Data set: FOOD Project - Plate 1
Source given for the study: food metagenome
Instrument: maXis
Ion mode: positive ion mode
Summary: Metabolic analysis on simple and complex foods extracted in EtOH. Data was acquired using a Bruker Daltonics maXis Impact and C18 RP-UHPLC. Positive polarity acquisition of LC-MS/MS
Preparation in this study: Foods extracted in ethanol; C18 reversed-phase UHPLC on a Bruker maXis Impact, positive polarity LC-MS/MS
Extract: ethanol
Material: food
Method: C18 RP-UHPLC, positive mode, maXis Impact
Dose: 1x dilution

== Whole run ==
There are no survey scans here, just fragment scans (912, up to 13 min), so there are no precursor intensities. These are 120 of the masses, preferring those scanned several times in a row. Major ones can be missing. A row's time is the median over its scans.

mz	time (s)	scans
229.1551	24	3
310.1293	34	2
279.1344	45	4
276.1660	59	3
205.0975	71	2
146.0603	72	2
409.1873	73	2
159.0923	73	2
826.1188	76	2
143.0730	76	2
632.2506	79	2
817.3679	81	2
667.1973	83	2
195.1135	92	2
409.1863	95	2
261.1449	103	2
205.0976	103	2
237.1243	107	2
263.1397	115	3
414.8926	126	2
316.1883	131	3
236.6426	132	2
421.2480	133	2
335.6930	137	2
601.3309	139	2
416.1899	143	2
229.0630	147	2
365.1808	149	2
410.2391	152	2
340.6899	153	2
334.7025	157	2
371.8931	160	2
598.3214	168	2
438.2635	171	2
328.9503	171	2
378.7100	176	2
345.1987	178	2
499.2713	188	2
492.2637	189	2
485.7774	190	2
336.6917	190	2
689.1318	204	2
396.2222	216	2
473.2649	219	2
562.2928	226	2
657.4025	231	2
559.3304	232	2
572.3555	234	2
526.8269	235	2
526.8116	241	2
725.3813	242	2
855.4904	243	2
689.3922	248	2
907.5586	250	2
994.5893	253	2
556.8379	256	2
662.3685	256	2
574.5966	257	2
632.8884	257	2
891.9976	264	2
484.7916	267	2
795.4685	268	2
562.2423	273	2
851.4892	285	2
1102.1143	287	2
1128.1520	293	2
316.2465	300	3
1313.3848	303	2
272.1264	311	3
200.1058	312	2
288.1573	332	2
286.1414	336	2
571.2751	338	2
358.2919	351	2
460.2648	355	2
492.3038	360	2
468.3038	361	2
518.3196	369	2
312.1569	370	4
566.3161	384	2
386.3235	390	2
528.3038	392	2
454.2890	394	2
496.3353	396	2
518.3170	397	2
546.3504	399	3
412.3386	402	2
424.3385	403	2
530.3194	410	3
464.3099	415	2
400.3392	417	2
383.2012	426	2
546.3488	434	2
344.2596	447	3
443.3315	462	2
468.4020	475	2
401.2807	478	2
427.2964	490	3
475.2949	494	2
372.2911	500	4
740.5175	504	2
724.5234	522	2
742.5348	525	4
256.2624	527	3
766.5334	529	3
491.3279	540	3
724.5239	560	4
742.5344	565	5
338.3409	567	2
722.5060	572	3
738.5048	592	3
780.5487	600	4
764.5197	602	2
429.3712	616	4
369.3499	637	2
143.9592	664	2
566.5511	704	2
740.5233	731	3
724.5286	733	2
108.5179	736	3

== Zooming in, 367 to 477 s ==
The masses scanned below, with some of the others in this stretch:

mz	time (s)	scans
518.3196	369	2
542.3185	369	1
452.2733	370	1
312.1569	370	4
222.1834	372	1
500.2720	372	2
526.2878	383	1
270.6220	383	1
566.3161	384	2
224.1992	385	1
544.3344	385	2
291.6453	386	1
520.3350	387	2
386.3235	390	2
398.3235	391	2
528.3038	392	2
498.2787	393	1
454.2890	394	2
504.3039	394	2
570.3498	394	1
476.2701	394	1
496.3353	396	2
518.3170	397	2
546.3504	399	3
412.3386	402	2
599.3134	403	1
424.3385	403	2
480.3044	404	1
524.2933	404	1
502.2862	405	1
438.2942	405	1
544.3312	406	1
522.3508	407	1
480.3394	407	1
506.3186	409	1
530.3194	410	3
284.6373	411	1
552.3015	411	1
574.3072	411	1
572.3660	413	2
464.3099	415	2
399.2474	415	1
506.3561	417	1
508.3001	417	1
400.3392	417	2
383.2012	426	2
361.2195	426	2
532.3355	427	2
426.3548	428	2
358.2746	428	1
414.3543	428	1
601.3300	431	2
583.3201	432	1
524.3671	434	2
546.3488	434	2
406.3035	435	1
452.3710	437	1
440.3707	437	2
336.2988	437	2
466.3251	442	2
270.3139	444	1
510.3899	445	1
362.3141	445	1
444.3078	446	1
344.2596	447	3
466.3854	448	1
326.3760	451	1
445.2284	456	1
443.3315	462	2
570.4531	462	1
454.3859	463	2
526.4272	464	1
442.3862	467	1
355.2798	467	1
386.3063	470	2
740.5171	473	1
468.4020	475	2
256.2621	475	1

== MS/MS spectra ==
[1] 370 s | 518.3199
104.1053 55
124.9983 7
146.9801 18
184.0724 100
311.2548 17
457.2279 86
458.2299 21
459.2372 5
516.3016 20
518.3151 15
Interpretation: Assigned ions: 311.2548 C19H35O3+, 124.9983 C2H6O4P+, 104.1053 C5H14NO+. C26H49NO7P+; most likely C26H48NO7P as [M+H]+. No structure assigned. Class: Glycerophospholipids.

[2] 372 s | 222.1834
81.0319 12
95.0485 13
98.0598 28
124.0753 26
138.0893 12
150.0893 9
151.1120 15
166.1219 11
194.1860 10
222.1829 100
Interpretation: Neutral losses: C4H8 to 166.1219. Probably FA 10:2 amide of pyrrolidine, C14H23NO, as [M+H]+.

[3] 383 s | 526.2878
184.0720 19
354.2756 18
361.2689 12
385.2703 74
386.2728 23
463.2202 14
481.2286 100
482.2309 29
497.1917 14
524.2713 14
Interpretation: Neutral losses: C2H7N to 481.2286, C2H8NO4P to 385.2703. Peaks explained: 481.2286 C25H38O7P+, 184.0720 C5H15NO4P+. Best ion formula, uncertain: C27H45NO7P+. Class: Glycerophospholipids.

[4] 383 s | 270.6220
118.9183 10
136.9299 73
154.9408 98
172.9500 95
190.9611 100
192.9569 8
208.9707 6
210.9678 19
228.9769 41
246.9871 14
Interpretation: Likely inorganic or metal-containing ion.

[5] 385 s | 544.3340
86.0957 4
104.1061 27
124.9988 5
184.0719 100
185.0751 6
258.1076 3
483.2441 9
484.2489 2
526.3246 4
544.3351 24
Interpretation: Peaks explained: 526.3246 C28H49NO6P+, 184.0719 C5H15NO4P+, 124.9988 C2H6O4P+, 104.1061 C5H14NO+. Fragments are those of a lysophosphatidylcholine. Mass fits LPC 20:4, C28H50NO7P, as [M+H]+.

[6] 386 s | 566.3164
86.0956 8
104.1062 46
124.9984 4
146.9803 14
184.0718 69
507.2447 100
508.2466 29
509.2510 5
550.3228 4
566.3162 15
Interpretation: Appears at about the same time as scan 5, and together they fit one molecule, C28H50NO7P, as [M+H]+ there and [M+Na]+ here. Neutral losses: C3H9N to 507.2447. Assigned product ions: 507.2447 C25H41NaO7P+, 104.1062 C5H14NO+. Tentatively the lipid LPC 20:4 (C28H50NO7P, [M+Na]+).

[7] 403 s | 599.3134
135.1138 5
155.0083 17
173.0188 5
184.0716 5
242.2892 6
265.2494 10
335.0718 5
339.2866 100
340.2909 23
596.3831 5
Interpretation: Assigned ions: 339.2866 C21H39O3+, 335.0718 C9H20O11P+, 265.2494 C18H33O+, 155.0083 C3H8O5P+. C27H52O12P+; most likely C27H51O12P as [M+H]+. No structure assigned. Class: Glycerophospholipids.

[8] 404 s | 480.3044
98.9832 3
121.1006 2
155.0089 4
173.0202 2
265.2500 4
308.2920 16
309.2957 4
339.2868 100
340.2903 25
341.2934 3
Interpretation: Level 3: LPE 18:1 | C23H46NO7P | [M+H]+.

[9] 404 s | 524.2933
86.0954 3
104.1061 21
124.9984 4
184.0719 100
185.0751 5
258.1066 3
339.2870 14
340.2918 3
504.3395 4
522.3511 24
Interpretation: Assigned ions: 339.2870 C21H39O3+, 184.0719 C5H15NO4P+, 104.1061 C5H14NO+. [M+H]+ of LPS 18:1, C24H46NO9P.

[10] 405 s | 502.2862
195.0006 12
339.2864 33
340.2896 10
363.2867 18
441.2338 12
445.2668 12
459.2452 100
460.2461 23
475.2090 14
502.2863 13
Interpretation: Elutes with scan 8, and together they fit one molecule, C23H46NO7P, as [M+H]+ there and [M+Na]+ here. Peaks explained: 459.2452 C21H41NaO7P+, 441.2338 C21H39NaO6P+, 363.2867 C21H40NaO3+, 195.0006 C3H9NaO6P+. Tentative: LPE 18:1 (C23H46NO7P, [M+Na]+). Belongs to lysophosphatidylethanolamine.

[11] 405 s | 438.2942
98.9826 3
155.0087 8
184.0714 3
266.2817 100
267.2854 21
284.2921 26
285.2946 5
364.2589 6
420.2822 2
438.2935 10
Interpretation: Fragment formulas: 284.2921 C18H38NO+, 266.2817 C18H36N+. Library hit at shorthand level: LPE O-16:1 | C21H44NO6P | [M+H]+. (ether lysophosphatidylethanolamine)

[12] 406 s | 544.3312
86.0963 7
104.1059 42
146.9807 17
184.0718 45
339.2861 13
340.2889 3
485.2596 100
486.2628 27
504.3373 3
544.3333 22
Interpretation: Fragments: 485.2596 C23H43NaO7P+, 104.1059 C5H14NO+. C26H52NNaO7P+; most likely C26H52NO7P as [M+Na]+. No structure assigned. Class: Glycerophospholipids.

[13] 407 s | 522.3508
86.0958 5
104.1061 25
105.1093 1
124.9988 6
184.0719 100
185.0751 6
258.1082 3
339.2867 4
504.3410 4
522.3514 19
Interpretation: Comes out with scan 12, and the two masses fit one molecule, C26H52NO7P, as [M+Na]+ there and [M+H]+ here. Assigned product ions: 184.0719 C5H15NO4P+, 104.1061 C5H14NO+. LPC 18:1, C26H52NO7P, [M+H]+; lysophosphatidylcholine by its class-specific fragments.

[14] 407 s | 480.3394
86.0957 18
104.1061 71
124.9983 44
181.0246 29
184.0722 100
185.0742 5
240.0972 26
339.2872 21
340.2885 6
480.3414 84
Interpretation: Fragment formulas: 339.2872 C21H39O3+, 240.0972 C8H19NO5P+, 184.0722 C5H15NO4P+, 181.0246 C5H10O5P+, 124.9983 C2H6O4P+, 104.1061 C5H14NO+. C24H51NO6P+; most likely C24H50NO6P as [M+H]+. No structure assigned. Class: Glycerophospholipids.

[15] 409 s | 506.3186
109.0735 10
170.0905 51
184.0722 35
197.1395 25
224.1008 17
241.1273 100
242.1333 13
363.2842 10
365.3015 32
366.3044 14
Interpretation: Assigned product ions: 365.3015 C23H41O3+, 363.2842 C23H39O3+, 224.1008 C8H19NO4P+, 184.0722 C5H15NO4P+. The ion is best explained as C25H49NO7P+.

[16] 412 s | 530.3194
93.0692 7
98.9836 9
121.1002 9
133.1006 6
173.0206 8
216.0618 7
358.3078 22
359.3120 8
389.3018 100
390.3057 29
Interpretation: Assigned product ions: 389.3018 C25H41O3+, 358.3078 C24H40NO+, 98.9836 H4O4P+. lysophosphatidylethanolamine; LPE 22:4; C27H48NO7P; [M+H]+.

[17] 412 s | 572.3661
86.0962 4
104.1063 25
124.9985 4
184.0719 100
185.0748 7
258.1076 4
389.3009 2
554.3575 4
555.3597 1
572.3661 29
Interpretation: Fragment formulas: 554.3575 C30H53NO6P+, 184.0719 C5H15NO4P+, 124.9985 C2H6O4P+, 104.1063 C5H14NO+. Lipid: LPC 22:4 (C30H54NO7P, [M+H]+).

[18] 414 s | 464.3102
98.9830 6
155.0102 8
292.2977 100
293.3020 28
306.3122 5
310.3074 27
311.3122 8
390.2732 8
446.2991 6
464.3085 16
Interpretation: Assigned ions: 310.3074 C20H40NO+, 292.2977 C20H38N+. C23H47NO6P+; most likely C23H46NO6P as [M+H]+. No structure assigned. Class: Glycerophospholipids.
Possible structures for C23H46NO6P [M+H]+ (probability):
CCCCCC=CCC=CCCCCCCCCNCCOP(=O)(O)OCC(O)CO (in silico) 14%
not listed 86%

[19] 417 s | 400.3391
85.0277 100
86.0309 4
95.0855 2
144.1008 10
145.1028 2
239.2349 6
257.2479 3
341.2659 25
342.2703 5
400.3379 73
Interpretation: Fragments: 341.2659 C20H37O4+, 239.2349 C16H31O+, 144.1008 C7H14NO2+, 85.0277 C4H5O2+. Lipid: CAR 16:0 (C23H45NO4, [M+H]+).

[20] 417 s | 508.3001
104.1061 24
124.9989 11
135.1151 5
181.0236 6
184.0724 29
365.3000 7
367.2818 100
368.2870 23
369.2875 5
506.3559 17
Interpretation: Assigned ions: 367.2818 C22H39O4+, 104.1061 C5H14NO+. Composition C24H47NO8P+; not identified further. Class: Glycerophospholipids.

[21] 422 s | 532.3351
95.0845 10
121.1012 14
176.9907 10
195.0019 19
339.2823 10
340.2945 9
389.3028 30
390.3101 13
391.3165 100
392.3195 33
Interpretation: Fragment formulas: 391.3165 C25H43O3+, 389.3028 C25H41O3+. lysophosphatidylethanolamine; LPE 22:3; C27H50NO7P; [M+H]+. The chain is known only by its carbons and double bonds.

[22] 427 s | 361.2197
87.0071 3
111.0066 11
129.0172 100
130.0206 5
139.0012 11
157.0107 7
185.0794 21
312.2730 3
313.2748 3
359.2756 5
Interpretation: Assigned ions: 185.0794 C9H13O4+, 129.0172 C5H5O4+, 111.0066 C5H3O3+. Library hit: Tributyl citrate; C18H32O7; [M+H]+; O(CCCC)C(=O)CC(O)(CC(=O)OCCCC)C(=O)OCCCC. Belongs to Carboxylic acids and derivatives.

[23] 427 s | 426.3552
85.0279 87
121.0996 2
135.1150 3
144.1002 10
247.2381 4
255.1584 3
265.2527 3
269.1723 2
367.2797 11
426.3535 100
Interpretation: Assigned ions: 367.2797 C22H39O4+, 85.0279 C4H5O2+. CAR 18:1, C25H47NO4, [M+H]+ (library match). Compound class: acylcarnitine.

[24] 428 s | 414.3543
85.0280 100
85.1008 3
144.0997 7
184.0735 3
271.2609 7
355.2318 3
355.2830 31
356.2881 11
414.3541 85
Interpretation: Fragments are those of a acylcarnitine. Mass fits CAR 17:0, C24H47NO4, as [M+H]+.

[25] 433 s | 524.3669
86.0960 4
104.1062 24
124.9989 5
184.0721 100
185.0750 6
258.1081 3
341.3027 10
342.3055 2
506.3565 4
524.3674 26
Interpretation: Assigned ions: 341.3027 C21H41O3+, 184.0721 C5H15NO4P+, 124.9989 C2H6O4P+, 104.1062 C5H14NO+. [M+H]+ of LPC 18:0, C26H54NO7P (rule-based lipid annotation).

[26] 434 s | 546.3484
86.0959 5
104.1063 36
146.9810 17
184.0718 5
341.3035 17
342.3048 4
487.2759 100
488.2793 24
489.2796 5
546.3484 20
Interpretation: Appears at about the same time as scan 25, and together they fit one molecule, C26H54NO7P, as [M+H]+ there and [M+Na]+ here. Assigned product ions: 487.2759 C23H45NaO7P+, 104.1063 C5H14NO+. LPC 18:0, C26H54NO7P, [M+Na]+ (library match). (lysophosphatidylcholine)

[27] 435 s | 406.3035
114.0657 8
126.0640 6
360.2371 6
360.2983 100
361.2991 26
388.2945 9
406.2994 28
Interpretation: Assigned product ions: 388.2945 C23H38N3O2+, 360.2983 C22H38N3O+, 114.0657 C4H8N3O+. C23H40N3O3+; most likely C23H39N3O3 as [M+H]+. No structure assigned.

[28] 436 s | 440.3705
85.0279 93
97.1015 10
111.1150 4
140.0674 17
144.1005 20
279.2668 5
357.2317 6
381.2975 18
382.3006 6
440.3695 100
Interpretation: Fragment formulas: 144.1005 C7H14NO2+, 85.0279 C4H5O2+. Fragments are those of a acylcarnitine. Mass fits CAR 19:1, C26H49NO4, as [M+H]+.

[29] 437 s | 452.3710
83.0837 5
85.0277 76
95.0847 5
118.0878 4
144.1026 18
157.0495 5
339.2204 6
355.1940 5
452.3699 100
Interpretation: Peaks explained: 157.0495 C7H9O4+, 144.1026 C7H14NO2+, 95.0847 C7H11+, 85.0277 C4H5O2+, 83.0837 C6H11+. Composition C27H50NO4+; not identified further. Class: Fatty Acyls.

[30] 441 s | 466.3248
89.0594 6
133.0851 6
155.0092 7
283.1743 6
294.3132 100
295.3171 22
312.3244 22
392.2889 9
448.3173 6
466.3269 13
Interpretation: Fragments: 392.2889 C20H43NO4P+, 312.3244 C20H42NO+, 294.3132 C20H40N+. C23H49NO6P+; most likely C23H48NO6P as [M+H]+. No structure assigned. Class: Glycerophospholipids.
Possible structures for C23H48NO6P [M+H]+ (probability):
CCCCCCCCC=CCCCCCCCCNCCOP(=O)(O)OCC(O)CO (in silico) 9%
not listed 91%

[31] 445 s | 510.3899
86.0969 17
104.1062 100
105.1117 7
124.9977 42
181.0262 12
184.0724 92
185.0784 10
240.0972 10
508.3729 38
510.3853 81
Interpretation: Assigned product ions: 240.0972 C8H19NO5P+, 124.9977 C2H6O4P+, 104.1062 C5H14NO+. C26H56NO6P, [M+H]+: LPC O-18:0 or an isomer (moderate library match). (ether lysophosphatidylcholine)

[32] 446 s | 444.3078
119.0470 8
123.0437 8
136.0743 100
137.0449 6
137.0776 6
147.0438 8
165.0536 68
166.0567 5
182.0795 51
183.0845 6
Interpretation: Assigned ions: 182.0795 C9H12NO3+, 165.0536 C9H9O3+, 136.0743 C8H10NO+, 123.0437 C7H7O2+. [M+H]+ of FA 18:2 amide of tyrosine, C27H41NO4; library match, given at the level the spectrum supports. The chain is known only by its carbons and double bonds. Class: N-acyl amide.

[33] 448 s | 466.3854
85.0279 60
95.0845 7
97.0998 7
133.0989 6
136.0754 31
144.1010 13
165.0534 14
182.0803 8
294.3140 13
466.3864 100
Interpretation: Peaks explained: 165.0534 C9H9O3+, 144.1010 C7H14NO2+, 136.0754 C8H10NO+, 85.0279 C4H5O2+. acylcarnitine; CAR 21:2; C28H51NO4; [M+H]+.

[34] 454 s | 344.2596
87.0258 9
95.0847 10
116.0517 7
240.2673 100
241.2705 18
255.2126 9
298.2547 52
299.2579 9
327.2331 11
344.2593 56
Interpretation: Assigned ions: 327.2331 C19H35O2S+, 298.2547 C18H36NS+, 255.2126 C16H31S+, 240.2673 C16H34N+, 95.0847 C7H11+, 87.0258 C4H7S+. Composition C19H38NO2S+; not identified further. Class: Carboxylic acids and derivatives.

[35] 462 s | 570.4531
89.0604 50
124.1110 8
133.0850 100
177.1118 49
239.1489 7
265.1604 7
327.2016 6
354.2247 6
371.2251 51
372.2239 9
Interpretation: Assigned ions: 371.2251 C16H35O9+, 133.0850 C6H13O3+. C29H64NO9+; most likely C29H60O9 as [M+NH4]+. No structure assigned. Class: Organooxygen compounds.
Possible structures for C29H60O9 [M+NH4]+ (probability):
CCCCCCCCCCCC(C)OCCOCCOCCOCCOCCOCCOCCOCCO 26%
CCCCCCCCCCCCCOCCOCCOCCOCCOCCOCCOCCOCCO 14%
CCCCCCCCCCC(CC)OCCOCCOCCOCCOCCOCCOCCOCCO (in silico) 4%
CCCCCCC(CCCCCC)OCCOCCOCCOCCOCCOCCOCCOCCO (in silico) 3%
not listed 53%

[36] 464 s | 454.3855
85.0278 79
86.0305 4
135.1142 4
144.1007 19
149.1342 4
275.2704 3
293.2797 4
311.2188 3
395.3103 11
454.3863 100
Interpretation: Assigned ions: 395.3103 C24H43O4+, 293.2797 C20H37O+, 144.1007 C7H14NO2+, 135.1142 C10H15+, 85.0278 C4H5O2+. [M+H]+ of CAR 20:1, C27H51NO4 (rule-based lipid annotation).

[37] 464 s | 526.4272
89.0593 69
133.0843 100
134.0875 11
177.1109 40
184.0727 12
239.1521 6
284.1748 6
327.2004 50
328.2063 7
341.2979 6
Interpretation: C27H60NO8+; most likely C27H56O8 as [M+NH4]+. No structure assigned. Class: Organooxygen compounds.
Possible structures for C27H56O8 [M+NH4]+ (probability):
CCCCCCCCCCCCCOCCOCCOCCOCCOCCOCCOCCO 19%
CCCCCCCCCCCC(C)OCCOCCOCCOCCOCCOCCOCCO (in silico) 10%
not listed 71%

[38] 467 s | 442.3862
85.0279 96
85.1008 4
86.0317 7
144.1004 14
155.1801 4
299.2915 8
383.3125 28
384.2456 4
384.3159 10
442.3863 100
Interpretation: Assigned product ions: 383.3125 C23H43O4+, 299.2915 C19H39O2+, 144.1004 C7H14NO2+, 85.0279 C4H5O2+. [M+H]+ of CAR 19:0, C26H51NO4 (rule-based lipid annotation).

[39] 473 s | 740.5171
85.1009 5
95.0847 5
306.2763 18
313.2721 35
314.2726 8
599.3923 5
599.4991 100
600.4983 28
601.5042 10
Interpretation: Assigned ions: 599.4991 C39H67O4+, 313.2721 C19H37O3+. Lipid: PE 36:4 (C41H74NO8P, [M+H]+).

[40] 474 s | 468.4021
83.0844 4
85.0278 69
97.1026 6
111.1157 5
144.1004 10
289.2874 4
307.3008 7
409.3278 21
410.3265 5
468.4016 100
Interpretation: Fragments: 410.3265 C24H44NO4+, 409.3278 C25H45O4+, 307.3008 C21H39O+, 144.1004 C7H14NO2+, 111.1157 C8H15+, 85.0278 C4H5O2+. Fragments are those of a acylcarnitine. Mass fits CAR 21:1, C28H53NO4, as [M+H]+.

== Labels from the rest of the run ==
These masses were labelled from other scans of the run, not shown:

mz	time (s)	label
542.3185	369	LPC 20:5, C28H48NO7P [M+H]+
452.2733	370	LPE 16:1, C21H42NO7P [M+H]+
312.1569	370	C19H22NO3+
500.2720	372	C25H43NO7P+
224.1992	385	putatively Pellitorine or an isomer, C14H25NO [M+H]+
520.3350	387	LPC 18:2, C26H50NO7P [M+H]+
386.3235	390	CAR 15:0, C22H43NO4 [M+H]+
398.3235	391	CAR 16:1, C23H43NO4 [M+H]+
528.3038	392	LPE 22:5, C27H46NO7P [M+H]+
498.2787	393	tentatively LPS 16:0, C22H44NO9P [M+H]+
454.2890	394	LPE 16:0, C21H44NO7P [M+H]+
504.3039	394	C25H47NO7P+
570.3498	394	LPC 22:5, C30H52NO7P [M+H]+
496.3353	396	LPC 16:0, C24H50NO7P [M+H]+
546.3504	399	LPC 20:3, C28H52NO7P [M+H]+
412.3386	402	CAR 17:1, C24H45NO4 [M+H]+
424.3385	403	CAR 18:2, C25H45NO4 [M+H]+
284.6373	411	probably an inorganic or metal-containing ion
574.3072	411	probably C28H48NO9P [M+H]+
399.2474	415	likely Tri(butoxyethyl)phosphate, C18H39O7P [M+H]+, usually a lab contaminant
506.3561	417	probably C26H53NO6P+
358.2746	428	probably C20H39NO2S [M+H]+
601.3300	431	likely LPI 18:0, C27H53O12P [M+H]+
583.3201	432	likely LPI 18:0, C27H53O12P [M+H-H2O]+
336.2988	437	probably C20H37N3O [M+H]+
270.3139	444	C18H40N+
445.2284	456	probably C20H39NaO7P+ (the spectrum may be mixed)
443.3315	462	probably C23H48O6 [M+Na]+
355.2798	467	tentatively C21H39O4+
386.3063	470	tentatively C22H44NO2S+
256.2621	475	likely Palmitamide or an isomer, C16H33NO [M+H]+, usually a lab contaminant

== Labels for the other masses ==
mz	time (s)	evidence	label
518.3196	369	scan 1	probably C26H48NO7P [M+H]+
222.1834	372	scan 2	likely FA 10:2 amide of pyrrolidine, C14H23NO [M+H]+
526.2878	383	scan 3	tentatively C27H45NO7P+
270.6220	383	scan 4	probably an inorganic or metal-containing ion
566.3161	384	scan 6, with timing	probably [M+Na]+ of the molecule that gives 544.3344 (LPC 20:4)
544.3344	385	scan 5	LPC 20:4, C28H50NO7P [M+H]+
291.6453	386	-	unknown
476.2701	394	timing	probably [M+Na]+ of the molecule that gives 454.2890 (LPE 16:0)
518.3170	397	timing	probably [M+Na]+ of the molecule that gives 496.3353 (LPC 16:0)
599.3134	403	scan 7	probably C27H51O12P [M+H]+
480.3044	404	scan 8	LPE 18:1, C23H46NO7P [M+H]+
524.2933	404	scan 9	LPS 18:1, C24H46NO9P [M+H]+
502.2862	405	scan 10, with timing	probably [M+Na]+ of the molecule that gives 480.3044 (LPE 18:1)
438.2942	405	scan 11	putatively LPE O-16:1, C21H44NO6P [M+H]+
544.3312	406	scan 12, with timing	probably [M+Na]+ of the molecule that gives 522.3508 (LPC 18:1)
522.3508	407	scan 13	LPC 18:1, C26H52NO7P [M+H]+
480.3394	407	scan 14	probably C24H50NO6P [M+H]+
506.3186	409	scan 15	C25H49NO7P+
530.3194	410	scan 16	LPE 22:4, C27H48NO7P [M+H]+
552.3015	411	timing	probably [M+Na]+ of the molecule that gives 530.3194 (LPE 22:4)
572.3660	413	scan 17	LPC 22:4, C30H54NO7P [M+H]+
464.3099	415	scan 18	probably C23H46NO6P [M+H]+
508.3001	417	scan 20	C24H47NO8P+
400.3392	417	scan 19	CAR 16:0, C23H45NO4 [M+H]+
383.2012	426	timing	probably [M+Na]+ of the molecule that gives 361.2195 (putatively Tributyl citrate), usually a lab contaminant
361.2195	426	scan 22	putatively Tributyl citrate, C18H32O7 [M+H]+, usually a lab contaminant
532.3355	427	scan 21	LPE 22:3, C27H50NO7P [M+H]+
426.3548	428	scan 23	putatively CAR 18:1, C25H47NO4 [M+H]+
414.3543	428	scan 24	CAR 17:0, C24H47NO4 [M+H]+
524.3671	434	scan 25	LPC 18:0, C26H54NO7P [M+H]+
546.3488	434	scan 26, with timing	probably [M+Na]+ of the molecule that gives 524.3671 (LPC 18:0)
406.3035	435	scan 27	probably C23H39N3O3 [M+H]+
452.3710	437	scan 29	C27H50NO4+
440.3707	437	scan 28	CAR 19:1, C26H49NO4 [M+H]+
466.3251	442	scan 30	probably C23H48NO6P [M+H]+
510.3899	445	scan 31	tentatively LPC O-18:0 or an isomer, C26H56NO6P [M+H]+
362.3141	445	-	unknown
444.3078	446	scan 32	putatively FA 18:2 amide of tyrosine, C27H41NO4 [M+H]+
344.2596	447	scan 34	C19H38NO2S+
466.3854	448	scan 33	CAR 21:2, C28H51NO4 [M+H]+
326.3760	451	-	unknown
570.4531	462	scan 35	probably C29H60O9 [M+NH4]+
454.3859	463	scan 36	CAR 20:1, C27H51NO4 [M+H]+
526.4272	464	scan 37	probably C27H56O8 [M+NH4]+
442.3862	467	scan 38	CAR 19:0, C26H51NO4 [M+H]+
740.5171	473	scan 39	PE 36:4, C41H74NO8P [M+H]+
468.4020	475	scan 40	CAR 21:1, C28H53NO4 [M+H]+

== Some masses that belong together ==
- At 385 s, 2 masses probably come from one molecule, LPC 20:4 (C28H50NO7P): 544.3344 [M+H]+ and 566.3161 [M+Na]+.
- At 394 s, 2 masses probably come from one molecule, LPE 16:0 (C21H44NO7P): 454.2890 [M+H]+ and 476.2701 [M+Na]+.
- At 396 s, 2 masses probably come from one molecule, LPC 16:0 (C24H50NO7P): 496.3353 [M+H]+ and 518.3170 [M+Na]+.
- At 404 s, 2 masses probably come from one molecule, LPE 18:1 (C23H46NO7P): 480.3044 [M+H]+ and 502.2862 [M+Na]+.
- At 407 s, 2 masses probably come from one molecule, LPC 18:1 (C26H52NO7P): 522.3508 [M+H]+ and 544.3312 [M+Na]+.
- At 410 s, 2 masses probably come from one molecule, LPE 22:4 (C27H48NO7P): 530.3194 [M+H]+ and 552.3015 [M+Na]+.
- At 426 s, 2 masses probably come from one molecule, putatively Tributyl citrate (C18H32O7), usually a lab contaminant: 361.2195 [M+H]+ and 383.2012 [M+Na]+.
- At 434 s, 2 masses probably come from one molecule, LPC 18:0 (C26H54NO7P): 524.3671 [M+H]+ and 546.3488 [M+Na]+.